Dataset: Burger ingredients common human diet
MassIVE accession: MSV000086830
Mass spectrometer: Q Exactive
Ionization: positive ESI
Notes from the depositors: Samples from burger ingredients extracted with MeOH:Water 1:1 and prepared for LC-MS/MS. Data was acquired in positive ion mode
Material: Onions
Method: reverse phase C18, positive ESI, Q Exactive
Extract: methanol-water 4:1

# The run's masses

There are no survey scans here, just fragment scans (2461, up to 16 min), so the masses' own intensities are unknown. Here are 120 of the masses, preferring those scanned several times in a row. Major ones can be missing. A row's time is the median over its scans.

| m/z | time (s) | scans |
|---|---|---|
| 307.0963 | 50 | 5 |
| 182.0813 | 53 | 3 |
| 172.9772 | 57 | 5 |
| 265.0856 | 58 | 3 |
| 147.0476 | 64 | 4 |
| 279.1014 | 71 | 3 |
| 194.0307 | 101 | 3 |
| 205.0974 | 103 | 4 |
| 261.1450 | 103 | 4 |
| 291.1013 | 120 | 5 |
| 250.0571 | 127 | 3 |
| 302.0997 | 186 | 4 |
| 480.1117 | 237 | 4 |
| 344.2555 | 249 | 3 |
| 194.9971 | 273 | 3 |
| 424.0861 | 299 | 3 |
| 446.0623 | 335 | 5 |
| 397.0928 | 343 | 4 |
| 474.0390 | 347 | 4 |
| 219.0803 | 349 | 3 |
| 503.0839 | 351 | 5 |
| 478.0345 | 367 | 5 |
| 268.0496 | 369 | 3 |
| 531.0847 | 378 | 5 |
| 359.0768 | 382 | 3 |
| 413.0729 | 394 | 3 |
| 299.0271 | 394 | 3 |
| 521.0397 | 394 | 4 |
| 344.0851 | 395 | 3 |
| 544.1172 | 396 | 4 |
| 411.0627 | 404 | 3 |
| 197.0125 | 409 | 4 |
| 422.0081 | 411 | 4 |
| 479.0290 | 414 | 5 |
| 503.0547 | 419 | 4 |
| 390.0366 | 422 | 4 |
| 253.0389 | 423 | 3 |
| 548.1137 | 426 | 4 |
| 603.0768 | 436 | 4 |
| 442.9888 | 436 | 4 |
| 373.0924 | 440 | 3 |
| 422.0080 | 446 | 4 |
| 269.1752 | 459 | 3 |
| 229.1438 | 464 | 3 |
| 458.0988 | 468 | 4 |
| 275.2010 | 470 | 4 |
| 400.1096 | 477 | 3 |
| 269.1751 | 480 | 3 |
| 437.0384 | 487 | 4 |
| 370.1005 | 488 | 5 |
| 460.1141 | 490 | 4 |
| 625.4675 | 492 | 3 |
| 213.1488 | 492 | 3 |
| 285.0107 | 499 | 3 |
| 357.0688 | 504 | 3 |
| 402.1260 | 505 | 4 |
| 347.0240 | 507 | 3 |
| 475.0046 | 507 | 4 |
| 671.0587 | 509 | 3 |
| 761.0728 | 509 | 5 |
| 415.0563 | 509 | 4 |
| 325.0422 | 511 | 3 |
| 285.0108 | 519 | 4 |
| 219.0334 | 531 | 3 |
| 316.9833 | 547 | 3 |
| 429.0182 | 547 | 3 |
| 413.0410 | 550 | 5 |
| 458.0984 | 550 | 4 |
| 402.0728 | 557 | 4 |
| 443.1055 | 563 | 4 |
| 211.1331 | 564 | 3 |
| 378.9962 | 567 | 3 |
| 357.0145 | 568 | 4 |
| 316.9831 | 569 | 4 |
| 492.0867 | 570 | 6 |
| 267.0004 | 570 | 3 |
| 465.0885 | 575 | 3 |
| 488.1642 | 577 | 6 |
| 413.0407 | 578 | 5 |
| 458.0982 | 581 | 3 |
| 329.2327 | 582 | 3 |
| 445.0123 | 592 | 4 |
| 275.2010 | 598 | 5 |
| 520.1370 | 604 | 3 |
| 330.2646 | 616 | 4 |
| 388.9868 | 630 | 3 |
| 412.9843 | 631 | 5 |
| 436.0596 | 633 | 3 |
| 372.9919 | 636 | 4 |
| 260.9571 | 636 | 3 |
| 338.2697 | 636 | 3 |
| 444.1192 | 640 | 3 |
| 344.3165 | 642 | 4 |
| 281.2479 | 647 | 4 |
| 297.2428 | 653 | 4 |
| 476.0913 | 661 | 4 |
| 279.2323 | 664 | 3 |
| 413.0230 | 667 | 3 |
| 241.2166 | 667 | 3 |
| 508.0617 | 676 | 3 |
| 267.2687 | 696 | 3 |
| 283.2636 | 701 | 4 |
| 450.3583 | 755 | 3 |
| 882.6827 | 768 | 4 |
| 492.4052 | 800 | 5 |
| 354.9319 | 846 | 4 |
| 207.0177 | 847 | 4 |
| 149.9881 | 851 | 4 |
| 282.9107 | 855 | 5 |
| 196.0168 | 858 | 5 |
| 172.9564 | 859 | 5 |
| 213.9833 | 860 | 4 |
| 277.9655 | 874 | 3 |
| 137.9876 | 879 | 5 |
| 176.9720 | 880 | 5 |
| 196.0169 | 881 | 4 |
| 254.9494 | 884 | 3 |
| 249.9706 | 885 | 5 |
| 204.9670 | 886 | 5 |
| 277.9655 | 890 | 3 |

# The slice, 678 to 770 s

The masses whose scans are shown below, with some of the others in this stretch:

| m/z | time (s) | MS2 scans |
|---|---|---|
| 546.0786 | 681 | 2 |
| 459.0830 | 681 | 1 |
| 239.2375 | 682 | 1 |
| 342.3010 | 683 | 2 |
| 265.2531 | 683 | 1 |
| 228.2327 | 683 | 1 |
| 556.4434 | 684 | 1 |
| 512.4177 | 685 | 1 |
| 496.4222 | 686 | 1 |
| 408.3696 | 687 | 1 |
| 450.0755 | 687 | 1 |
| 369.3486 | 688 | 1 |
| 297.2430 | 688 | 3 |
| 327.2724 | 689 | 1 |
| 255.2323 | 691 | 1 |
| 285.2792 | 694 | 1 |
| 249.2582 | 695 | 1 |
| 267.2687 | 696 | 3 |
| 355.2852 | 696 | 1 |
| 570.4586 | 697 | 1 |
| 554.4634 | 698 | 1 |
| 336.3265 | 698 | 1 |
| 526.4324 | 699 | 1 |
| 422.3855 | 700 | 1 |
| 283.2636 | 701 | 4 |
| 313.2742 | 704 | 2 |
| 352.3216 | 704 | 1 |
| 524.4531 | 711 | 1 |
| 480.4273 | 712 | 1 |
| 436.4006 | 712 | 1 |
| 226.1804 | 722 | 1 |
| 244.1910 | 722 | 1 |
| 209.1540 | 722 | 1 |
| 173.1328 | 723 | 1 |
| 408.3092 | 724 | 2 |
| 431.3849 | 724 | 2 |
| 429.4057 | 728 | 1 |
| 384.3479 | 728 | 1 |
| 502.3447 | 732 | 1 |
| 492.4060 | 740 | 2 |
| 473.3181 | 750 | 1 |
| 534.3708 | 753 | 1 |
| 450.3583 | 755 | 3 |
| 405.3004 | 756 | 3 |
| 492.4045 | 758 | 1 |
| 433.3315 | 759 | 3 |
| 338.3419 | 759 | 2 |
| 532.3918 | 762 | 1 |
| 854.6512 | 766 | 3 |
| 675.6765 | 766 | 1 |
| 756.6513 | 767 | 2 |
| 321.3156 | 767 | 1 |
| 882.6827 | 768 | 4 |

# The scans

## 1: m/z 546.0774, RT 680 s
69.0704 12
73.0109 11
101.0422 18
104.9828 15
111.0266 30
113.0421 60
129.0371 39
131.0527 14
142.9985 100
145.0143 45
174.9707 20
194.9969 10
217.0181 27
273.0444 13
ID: Fragments with one fitting formula: 69.0704 C5H9+. No formula scored well. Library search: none.

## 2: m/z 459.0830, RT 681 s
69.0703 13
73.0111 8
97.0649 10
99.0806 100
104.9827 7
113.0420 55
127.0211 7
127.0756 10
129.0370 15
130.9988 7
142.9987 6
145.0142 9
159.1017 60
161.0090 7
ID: Fragments with one fitting formula: 159.1017 C8H15O3+, 127.0756 C7H11O2+, 99.0806 C6H11O+, 97.0649 C6H9O+, 69.0703 C5H9+. No formula scored well. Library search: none.

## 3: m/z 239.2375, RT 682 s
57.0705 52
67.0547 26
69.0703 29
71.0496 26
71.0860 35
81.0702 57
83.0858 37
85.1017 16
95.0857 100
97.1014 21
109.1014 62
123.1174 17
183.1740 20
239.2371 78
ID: Composition C16H31O+; not identified further.
Peak assignments:
- m/z 57.0705 C4H9+
- m/z 67.0547 C5H7+
- m/z 69.0703 C5H9+
- m/z 71.0496 C4H7O+
- m/z 71.0860 C5H11+
- m/z 81.0702 C6H9+
- m/z 83.0858 C6H11+
- m/z 85.1017 C6H13+
- m/z 95.0857 C7H11+
- m/z 97.1014 C7H13+
- m/z 109.1014 C8H13+
- m/z 123.1174 C9H15+
- m/z 183.1740 C12H23O+ (C4H8 lost)
- m/z 239.2371 C16H31O+ (precursor)

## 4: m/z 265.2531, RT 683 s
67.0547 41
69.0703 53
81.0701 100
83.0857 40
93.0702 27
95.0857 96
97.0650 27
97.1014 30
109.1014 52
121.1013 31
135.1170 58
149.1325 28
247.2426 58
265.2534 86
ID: Composition C18H33O+; not identified further. Likely class: Fatty Acyls.
Peak assignments:
- m/z 67.0547 C5H7+
- m/z 69.0703 C5H9+
- m/z 81.0701 C6H9+
- m/z 83.0857 C6H11+
- m/z 93.0702 C7H9+
- m/z 95.0857 C7H11+
- m/z 97.0650 C6H9O+
- m/z 97.1014 C7H13+
- m/z 109.1014 C8H13+
- m/z 121.1013 C9H13+
- m/z 135.1170 C10H15+
- m/z 149.1325 C11H17+
- m/z 247.2426 C18H31+ (H2O lost)
- m/z 265.2534 C18H33O+ (precursor)

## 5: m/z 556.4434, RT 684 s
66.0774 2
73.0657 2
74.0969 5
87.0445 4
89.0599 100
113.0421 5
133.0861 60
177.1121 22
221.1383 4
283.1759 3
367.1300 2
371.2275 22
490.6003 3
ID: Composition C28H62NO9+; not identified further. Likely class: Organooxygen compounds.
Peak assignments:
- m/z 89.0599 C4H9O2+
- m/z 133.0861 C6H13O3+
- m/z 177.1121 C8H17O4+
- m/z 221.1383 C10H21O5+
- m/z 371.2275 C16H35O9+

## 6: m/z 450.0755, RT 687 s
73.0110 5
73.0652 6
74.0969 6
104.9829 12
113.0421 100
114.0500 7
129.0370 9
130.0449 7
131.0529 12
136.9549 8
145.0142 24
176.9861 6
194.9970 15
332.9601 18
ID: Fragments with one fitting formula: 74.0969 C4H12N+, 73.0652 C4H9O+. No formula scored well. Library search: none.

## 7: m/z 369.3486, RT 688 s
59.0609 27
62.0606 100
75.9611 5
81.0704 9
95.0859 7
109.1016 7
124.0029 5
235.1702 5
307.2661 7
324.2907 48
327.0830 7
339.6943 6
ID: Likely the lipid NAE 20:2 (C22H41NO2, [M+NH4]+).
Peak assignments:
- m/z 59.0609 C2H7N2+
- m/z 62.0606 C2H8NO+
- m/z 81.0704 C6H9+
- m/z 95.0859 C7H11+
- m/z 109.1016 C8H13+
- m/z 324.2907 C20H38NO2+ (C2H7N lost)

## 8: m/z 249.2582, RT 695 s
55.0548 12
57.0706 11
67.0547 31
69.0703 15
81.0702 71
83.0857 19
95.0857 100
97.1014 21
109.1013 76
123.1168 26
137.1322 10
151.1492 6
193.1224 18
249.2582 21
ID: Composition C18H33+; not identified further.
Peak assignments:
- m/z 55.0548 C4H7+
- m/z 57.0706 C4H9+
- m/z 67.0547 C5H7+
- m/z 69.0703 C5H9+
- m/z 81.0702 C6H9+
- m/z 83.0857 C6H11+
- m/z 95.0857 C7H11+
- m/z 97.1014 C7H13+
- m/z 109.1013 C8H13+
- m/z 123.1168 C9H15+
- m/z 137.1322 C10H17+
- m/z 151.1492 C11H19+ (C7H14 lost)
- m/z 249.2582 C18H33+ (precursor)

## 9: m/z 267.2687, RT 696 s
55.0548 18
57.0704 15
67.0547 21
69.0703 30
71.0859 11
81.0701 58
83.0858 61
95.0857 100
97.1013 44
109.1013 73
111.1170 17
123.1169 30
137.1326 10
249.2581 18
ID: A weak lead: FOH 18:2, C18H34O, [M+H]+.
Peak assignments:
- m/z 55.0548 C4H7+
- m/z 57.0704 C4H9+
- m/z 67.0547 C5H7+
- m/z 69.0703 C5H9+
- m/z 71.0859 C5H11+
- m/z 81.0701 C6H9+
- m/z 83.0858 C6H11+
- m/z 95.0857 C7H11+
- m/z 97.1013 C7H13+
- m/z 109.1013 C8H13+
- m/z 111.1170 C8H15+
- m/z 123.1169 C9H15+
- m/z 137.1326 C10H17+
- m/z 249.2581 C18H33+ (H2O lost)

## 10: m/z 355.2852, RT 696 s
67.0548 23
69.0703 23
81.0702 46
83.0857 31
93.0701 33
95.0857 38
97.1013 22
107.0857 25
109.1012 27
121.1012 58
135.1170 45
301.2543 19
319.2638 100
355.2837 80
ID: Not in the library, but it fragments like Nephromopsic acid (CCCCCCCCCCCCCC1OC(=O)C(C)C1C(=O)O) offset by +28.0313 = +C2H4. (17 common, 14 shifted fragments) Formula C21H38O4, [M+H]+. Reads as C2H4 more (chain two carbons longer, or two methyls). The formula is firmer than the structure.
Peak assignments:
- m/z 67.0548 C5H7+
- m/z 69.0703 C5H9+
- m/z 81.0702 C6H9+
- m/z 83.0857 C6H11+
- m/z 93.0701 C7H9+
- m/z 95.0857 C7H11+
- m/z 97.1013 C7H13+
- m/z 107.0857 C8H11+
- m/z 109.1012 C8H13+
- m/z 121.1012 C9H13+
- m/z 135.1170 C10H15+
- m/z 319.2638 C21H35O2+ (2 H2O lost)
- m/z 355.2837 C21H39O4+ (precursor)

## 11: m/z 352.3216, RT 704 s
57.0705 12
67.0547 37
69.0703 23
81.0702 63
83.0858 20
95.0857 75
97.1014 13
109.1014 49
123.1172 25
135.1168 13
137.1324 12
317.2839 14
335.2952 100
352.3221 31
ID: Composition C22H42NO2+; not identified further.
Peak assignments:
- m/z 57.0705 C4H9+
- m/z 67.0547 C5H7+
- m/z 69.0703 C5H9+
- m/z 81.0702 C6H9+
- m/z 83.0858 C6H11+
- m/z 95.0857 C7H11+
- m/z 97.1014 C7H13+
- m/z 109.1014 C8H13+
- m/z 123.1172 C9H15+
- m/z 135.1168 C10H15+
- m/z 137.1324 C10H17+
- m/z 317.2839 C22H37O+ (H2O + NH3 lost)
- m/z 335.2952 C22H39O2+ (NH3 lost)
- m/z 352.3221 C22H42NO2+ (precursor)

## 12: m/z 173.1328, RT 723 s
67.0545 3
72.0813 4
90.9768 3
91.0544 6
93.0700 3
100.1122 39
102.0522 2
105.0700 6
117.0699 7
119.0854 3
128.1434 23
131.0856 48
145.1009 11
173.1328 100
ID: Composition C13H17+; not identified further.
Peak assignments:
- m/z 67.0545 C5H7+
- m/z 91.0544 C7H7+ (C6H10 lost)
- m/z 93.0700 C7H9+ (C6H8 lost)
- m/z 105.0700 C8H9+ (C5H8 lost)
- m/z 117.0699 C9H9+ (C4H8 lost)
- m/z 119.0854 C9H11+ (C4H6 lost)
- m/z 131.0856 C10H11+ (C3H6 lost)
- m/z 145.1009 C11H13+ (C2H4 lost)
- m/z 173.1328 C13H17+ (precursor)

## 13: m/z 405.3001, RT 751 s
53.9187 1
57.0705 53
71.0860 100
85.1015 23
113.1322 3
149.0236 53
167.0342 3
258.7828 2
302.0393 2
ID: Ion C25H41O4+, likely [M+H]+ of C25H40O4; structure open. Likely class: Benzene and substituted derivatives.
Peak assignments:
- m/z 57.0705 C4H9+
- m/z 71.0860 C5H11+
- m/z 85.1015 C6H13+
- m/z 149.0236 C8H5O3+
Structure candidates for C25H40O4 [M+H]+, most likely first:
- 1-O-heptyl 2-O-(8-methylnonyl) benzene-1,2-dicarboxylate, CCCCCCCOC(=O)c1ccccc1C(=O)OCCCCCCCC(C)C (20%)
- CC(C)CCCCCCCOC(=O)c1ccccc1C(=O)OCCCCC(C)C (in silico) (10%)
- CC(C)CCCCCCOC(=O)c1ccccc1C(=O)OCCCCCC(C)C (5%)
- CCCCCCCCCCOC(=O)c1ccccc1C(=O)OC(C(C)C)C(C)C (4%)
- something else (61%)

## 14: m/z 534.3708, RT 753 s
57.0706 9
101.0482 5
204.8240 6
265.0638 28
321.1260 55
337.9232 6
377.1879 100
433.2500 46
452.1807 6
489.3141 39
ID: Neutral losses: C2H7N to 489.3141. Fragments with one fitting formula: 57.0706 C4H9+. Formula candidates: C31H53NO4P+ 0.35. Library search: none.

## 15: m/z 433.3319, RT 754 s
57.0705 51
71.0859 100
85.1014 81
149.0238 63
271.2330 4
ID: Ion C27H45O4+, likely [M+H]+ of C27H44O4; structure open. Likely class: Benzene and substituted derivatives.
Peak assignments:
- m/z 57.0705 C4H9+
- m/z 71.0859 C5H11+
- m/z 85.1014 C6H13+
- m/z 149.0238 C8H5O3+
Structure candidates for C27H44O4 [M+H]+, most likely first:
- CC(C)CCCCCCCOC(=O)c1ccccc1C(=O)OCCCCCCC(C)C (14%)
- 2-O-decyl 1-O-nonyl benzene-1,2-dicarboxylate, CCCCCCCCCCOC(=O)c1ccccc1C(=O)OCCCCCCCCC (9%)
- something else (77%)

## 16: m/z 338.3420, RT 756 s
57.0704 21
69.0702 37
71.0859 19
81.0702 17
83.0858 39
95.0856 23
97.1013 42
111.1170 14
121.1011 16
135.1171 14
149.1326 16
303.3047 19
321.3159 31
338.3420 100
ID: Ion C22H44NO+, likely [M+H]+ of C22H43NO; structure open. Likely class: Fatty Acyls.
Peak assignments:
- m/z 57.0704 C4H9+
- m/z 69.0702 C5H9+
- m/z 71.0859 C5H11+
- m/z 81.0702 C6H9+
- m/z 83.0858 C6H11+
- m/z 95.0856 C7H11+
- m/z 97.1013 C7H13+
- m/z 111.1170 C8H15+
- m/z 121.1011 C9H13+
- m/z 135.1171 C10H15+
- m/z 149.1326 C11H17+
- m/z 303.3047 C22H39+ (H2O + NH3 lost)
- m/z 321.3159 C22H41O+ (NH3 lost)
- m/z 338.3420 C22H44NO+ (precursor)

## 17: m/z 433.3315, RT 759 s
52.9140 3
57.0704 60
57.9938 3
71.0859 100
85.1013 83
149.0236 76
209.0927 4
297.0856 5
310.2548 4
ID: Ion C27H45O4+, likely [M+H]+ of C27H44O4; structure open. Likely class: Benzene and substituted derivatives.
Peak assignments:
- m/z 57.0704 C4H9+
- m/z 71.0859 C5H11+
- m/z 85.1013 C6H13+
- m/z 149.0236 C8H5O3+
Structure candidates for C27H44O4 [M+H]+, most likely first:
- CC(C)CCCCCCCOC(=O)c1ccccc1C(=O)OCCCCCCC(C)C (14%)
- 2-O-decyl 1-O-nonyl benzene-1,2-dicarboxylate, CCCCCCCCCCOC(=O)c1ccccc1C(=O)OCCCCCCCCC (9%)
- something else (77%)

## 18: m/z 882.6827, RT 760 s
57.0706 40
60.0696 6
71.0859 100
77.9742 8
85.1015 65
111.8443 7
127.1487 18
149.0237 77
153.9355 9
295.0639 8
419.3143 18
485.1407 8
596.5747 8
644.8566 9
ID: Tentatively 2-O-(9-methyldecyl) 1-O-octyl benzene-1,2-dicarboxylate, CCCCCCCCOC(=O)c1ccccc1C(=O)OCCCCCCCCC(C)C or a related isomer (C27H44O4, [2M+NH4]+). Likely class: Benzene and substituted derivatives. Another ion of the same compound would help confirm this.
Peak assignments:
- m/z 57.0706 C4H9+
- m/z 71.0859 C5H11+
- m/z 85.1015 C6H13+
- m/z 127.1487 C9H19+
- m/z 149.0237 C8H5O3+

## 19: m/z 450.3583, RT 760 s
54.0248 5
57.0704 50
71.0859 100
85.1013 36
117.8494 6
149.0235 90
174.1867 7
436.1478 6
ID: Ion C27H48NO4+, likely [M+NH4]+ of C27H44O4; structure open. Likely class: Benzene and substituted derivatives.
Peak assignments:
- m/z 57.0704 C4H9+
- m/z 71.0859 C5H11+
- m/z 85.1013 C6H13+
- m/z 149.0235 C8H5O3+
Structure candidates for C27H44O4 [M+NH4]+, most likely first:
- CC(C)CCCCCCCOC(=O)c1ccccc1C(=O)OCCCCCCC(C)C (11%)
- something else (89%)

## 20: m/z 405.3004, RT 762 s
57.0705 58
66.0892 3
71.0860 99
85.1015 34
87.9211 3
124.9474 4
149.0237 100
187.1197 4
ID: Ion C25H41O4+, likely [M+H]+ of C25H40O4; structure open. Likely class: Benzene and substituted derivatives.
Peak assignments:
- m/z 57.0705 C4H9+
- m/z 71.0860 C5H11+
- m/z 85.1015 C6H13+
- m/z 149.0237 C8H5O3+
Structure candidates for C25H40O4 [M+H]+, most likely first:
- 1-O-heptyl 2-O-(8-methylnonyl) benzene-1,2-dicarboxylate, CCCCCCCOC(=O)c1ccccc1C(=O)OCCCCCCCC(C)C (20%)
- CC(C)CCCCCCCOC(=O)c1ccccc1C(=O)OCCCCC(C)C (in silico) (10%)
- CC(C)CCCCCCOC(=O)c1ccccc1C(=O)OCCCCCC(C)C (5%)
- CCCCCCCCCCOC(=O)c1ccccc1C(=O)OC(C(C)C)C(C)C (4%)
- something else (61%)

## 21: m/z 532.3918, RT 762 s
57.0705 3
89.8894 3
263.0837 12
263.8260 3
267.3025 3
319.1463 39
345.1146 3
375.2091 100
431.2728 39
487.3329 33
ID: Composition C32H55NO3P+; not identified further. Likely class: Benzene and substituted derivatives.
Peak assignments:
- m/z 263.0837 C14H16O3P+
- m/z 319.1463 C18H24O3P+
- m/z 375.2091 C22H32O3P+
- m/z 431.2728 C26H40O3P+
- m/z 487.3329 C30H48O3P+ (C2H7N lost)

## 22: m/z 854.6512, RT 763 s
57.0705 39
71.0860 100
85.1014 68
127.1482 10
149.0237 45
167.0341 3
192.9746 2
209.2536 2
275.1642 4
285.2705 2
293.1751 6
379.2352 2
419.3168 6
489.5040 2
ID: Tentatively Diisononyl phthalate, CC(C)CCCCCCOC(=O)c1ccccc1C(=O)OCCCCCCC(C)C or a related isomer (C26H42O4, [2M+NH4]+). Likely class: Benzene and substituted derivatives. Another ion of the same compound would help confirm this.
Peak assignments:
- m/z 57.0705 C4H9+
- m/z 71.0860 C5H11+
- m/z 85.1014 C6H13+
- m/z 127.1482 C9H19+
- m/z 149.0237 C8H5O3+
- m/z 293.1751 C17H25O4+
- m/z 419.3168 C26H43O4+

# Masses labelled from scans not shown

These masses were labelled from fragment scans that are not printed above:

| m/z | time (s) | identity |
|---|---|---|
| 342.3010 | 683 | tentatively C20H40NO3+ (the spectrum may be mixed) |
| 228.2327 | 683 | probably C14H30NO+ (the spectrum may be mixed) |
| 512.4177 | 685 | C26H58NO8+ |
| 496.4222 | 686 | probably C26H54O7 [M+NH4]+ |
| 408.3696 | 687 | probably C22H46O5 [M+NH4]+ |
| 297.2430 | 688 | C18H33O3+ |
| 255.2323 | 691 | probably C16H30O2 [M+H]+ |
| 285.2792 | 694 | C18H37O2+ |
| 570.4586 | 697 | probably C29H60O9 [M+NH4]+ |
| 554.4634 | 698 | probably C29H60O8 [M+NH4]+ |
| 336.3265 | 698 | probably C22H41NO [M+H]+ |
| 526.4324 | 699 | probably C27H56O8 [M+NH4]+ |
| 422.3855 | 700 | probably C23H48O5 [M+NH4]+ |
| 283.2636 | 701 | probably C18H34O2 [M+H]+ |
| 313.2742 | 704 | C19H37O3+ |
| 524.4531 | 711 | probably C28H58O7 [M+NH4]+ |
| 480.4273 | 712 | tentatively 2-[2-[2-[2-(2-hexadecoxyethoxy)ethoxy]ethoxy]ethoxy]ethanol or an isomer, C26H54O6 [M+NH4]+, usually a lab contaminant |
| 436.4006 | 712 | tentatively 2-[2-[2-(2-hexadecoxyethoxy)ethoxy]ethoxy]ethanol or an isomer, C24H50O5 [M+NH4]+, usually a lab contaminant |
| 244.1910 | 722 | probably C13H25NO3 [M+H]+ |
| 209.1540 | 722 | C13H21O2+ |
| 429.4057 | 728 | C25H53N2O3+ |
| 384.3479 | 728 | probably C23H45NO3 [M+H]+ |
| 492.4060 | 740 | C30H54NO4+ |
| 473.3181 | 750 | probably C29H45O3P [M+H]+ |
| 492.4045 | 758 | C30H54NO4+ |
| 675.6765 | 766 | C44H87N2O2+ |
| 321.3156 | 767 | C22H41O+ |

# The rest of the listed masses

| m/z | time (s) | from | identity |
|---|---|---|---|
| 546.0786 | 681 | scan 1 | unassigned |
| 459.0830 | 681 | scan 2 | unassigned |
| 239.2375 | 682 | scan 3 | C16H31O+ |
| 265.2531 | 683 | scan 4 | C18H33O+ |
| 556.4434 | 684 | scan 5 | C28H62NO9+ |
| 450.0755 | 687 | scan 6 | unassigned |
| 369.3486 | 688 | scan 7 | likely NAE 20:2, C22H41NO2 [M+NH4]+ |
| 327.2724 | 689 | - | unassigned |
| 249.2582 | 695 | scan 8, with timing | probably [M+H-H2O]+ of the molecule that gives 267.2687 (tentatively FOH 18:2) |
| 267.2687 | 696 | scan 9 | tentatively FOH 18:2, C18H34O [M+H]+ |
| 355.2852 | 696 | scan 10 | probably C21H38O4 [M+H]+ |
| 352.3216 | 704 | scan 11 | C22H42NO2+ |
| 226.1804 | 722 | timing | probably [M+H-H2O]+ of the molecule that gives 244.1910 (C13H25NO3) |
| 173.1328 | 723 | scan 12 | C13H17+ |
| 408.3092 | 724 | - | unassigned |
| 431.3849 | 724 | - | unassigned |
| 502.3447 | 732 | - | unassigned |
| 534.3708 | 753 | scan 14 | unassigned |
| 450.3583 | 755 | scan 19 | probably C27H44O4 [M+NH4]+ |
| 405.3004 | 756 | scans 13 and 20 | probably C25H40O4 [M+H]+ |
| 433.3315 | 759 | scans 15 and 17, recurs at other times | probably C27H44O4 [M+H]+ (perhaps background, or a peak's tail) |
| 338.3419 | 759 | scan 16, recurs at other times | probably C22H43NO [M+H]+ (perhaps background, or a peak's tail) |
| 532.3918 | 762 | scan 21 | C32H55NO3P+ |
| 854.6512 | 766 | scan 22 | tentatively Diisononyl phthalate or an isomer, C26H42O4 [2M+NH4]+, usually a lab contaminant |
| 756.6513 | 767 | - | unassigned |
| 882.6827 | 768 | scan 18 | tentatively 2-O-(9-methyldecyl) 1-O-octyl benzene-1,2-dicarboxylate or an isomer, C27H44O4 [2M+NH4]+, usually a lab contaminant |

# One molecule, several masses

- At 696 s, 2 masses probably come from one molecule, tentatively FOH 18:2 (C18H34O): 267.2687 [M+H]+ and 249.2582 [M+H-H2O]+.
- At 722 s, 2 masses probably come from one molecule, C13H25NO3: 244.1910 [M+H]+ and 226.1804 [M+H-H2O]+.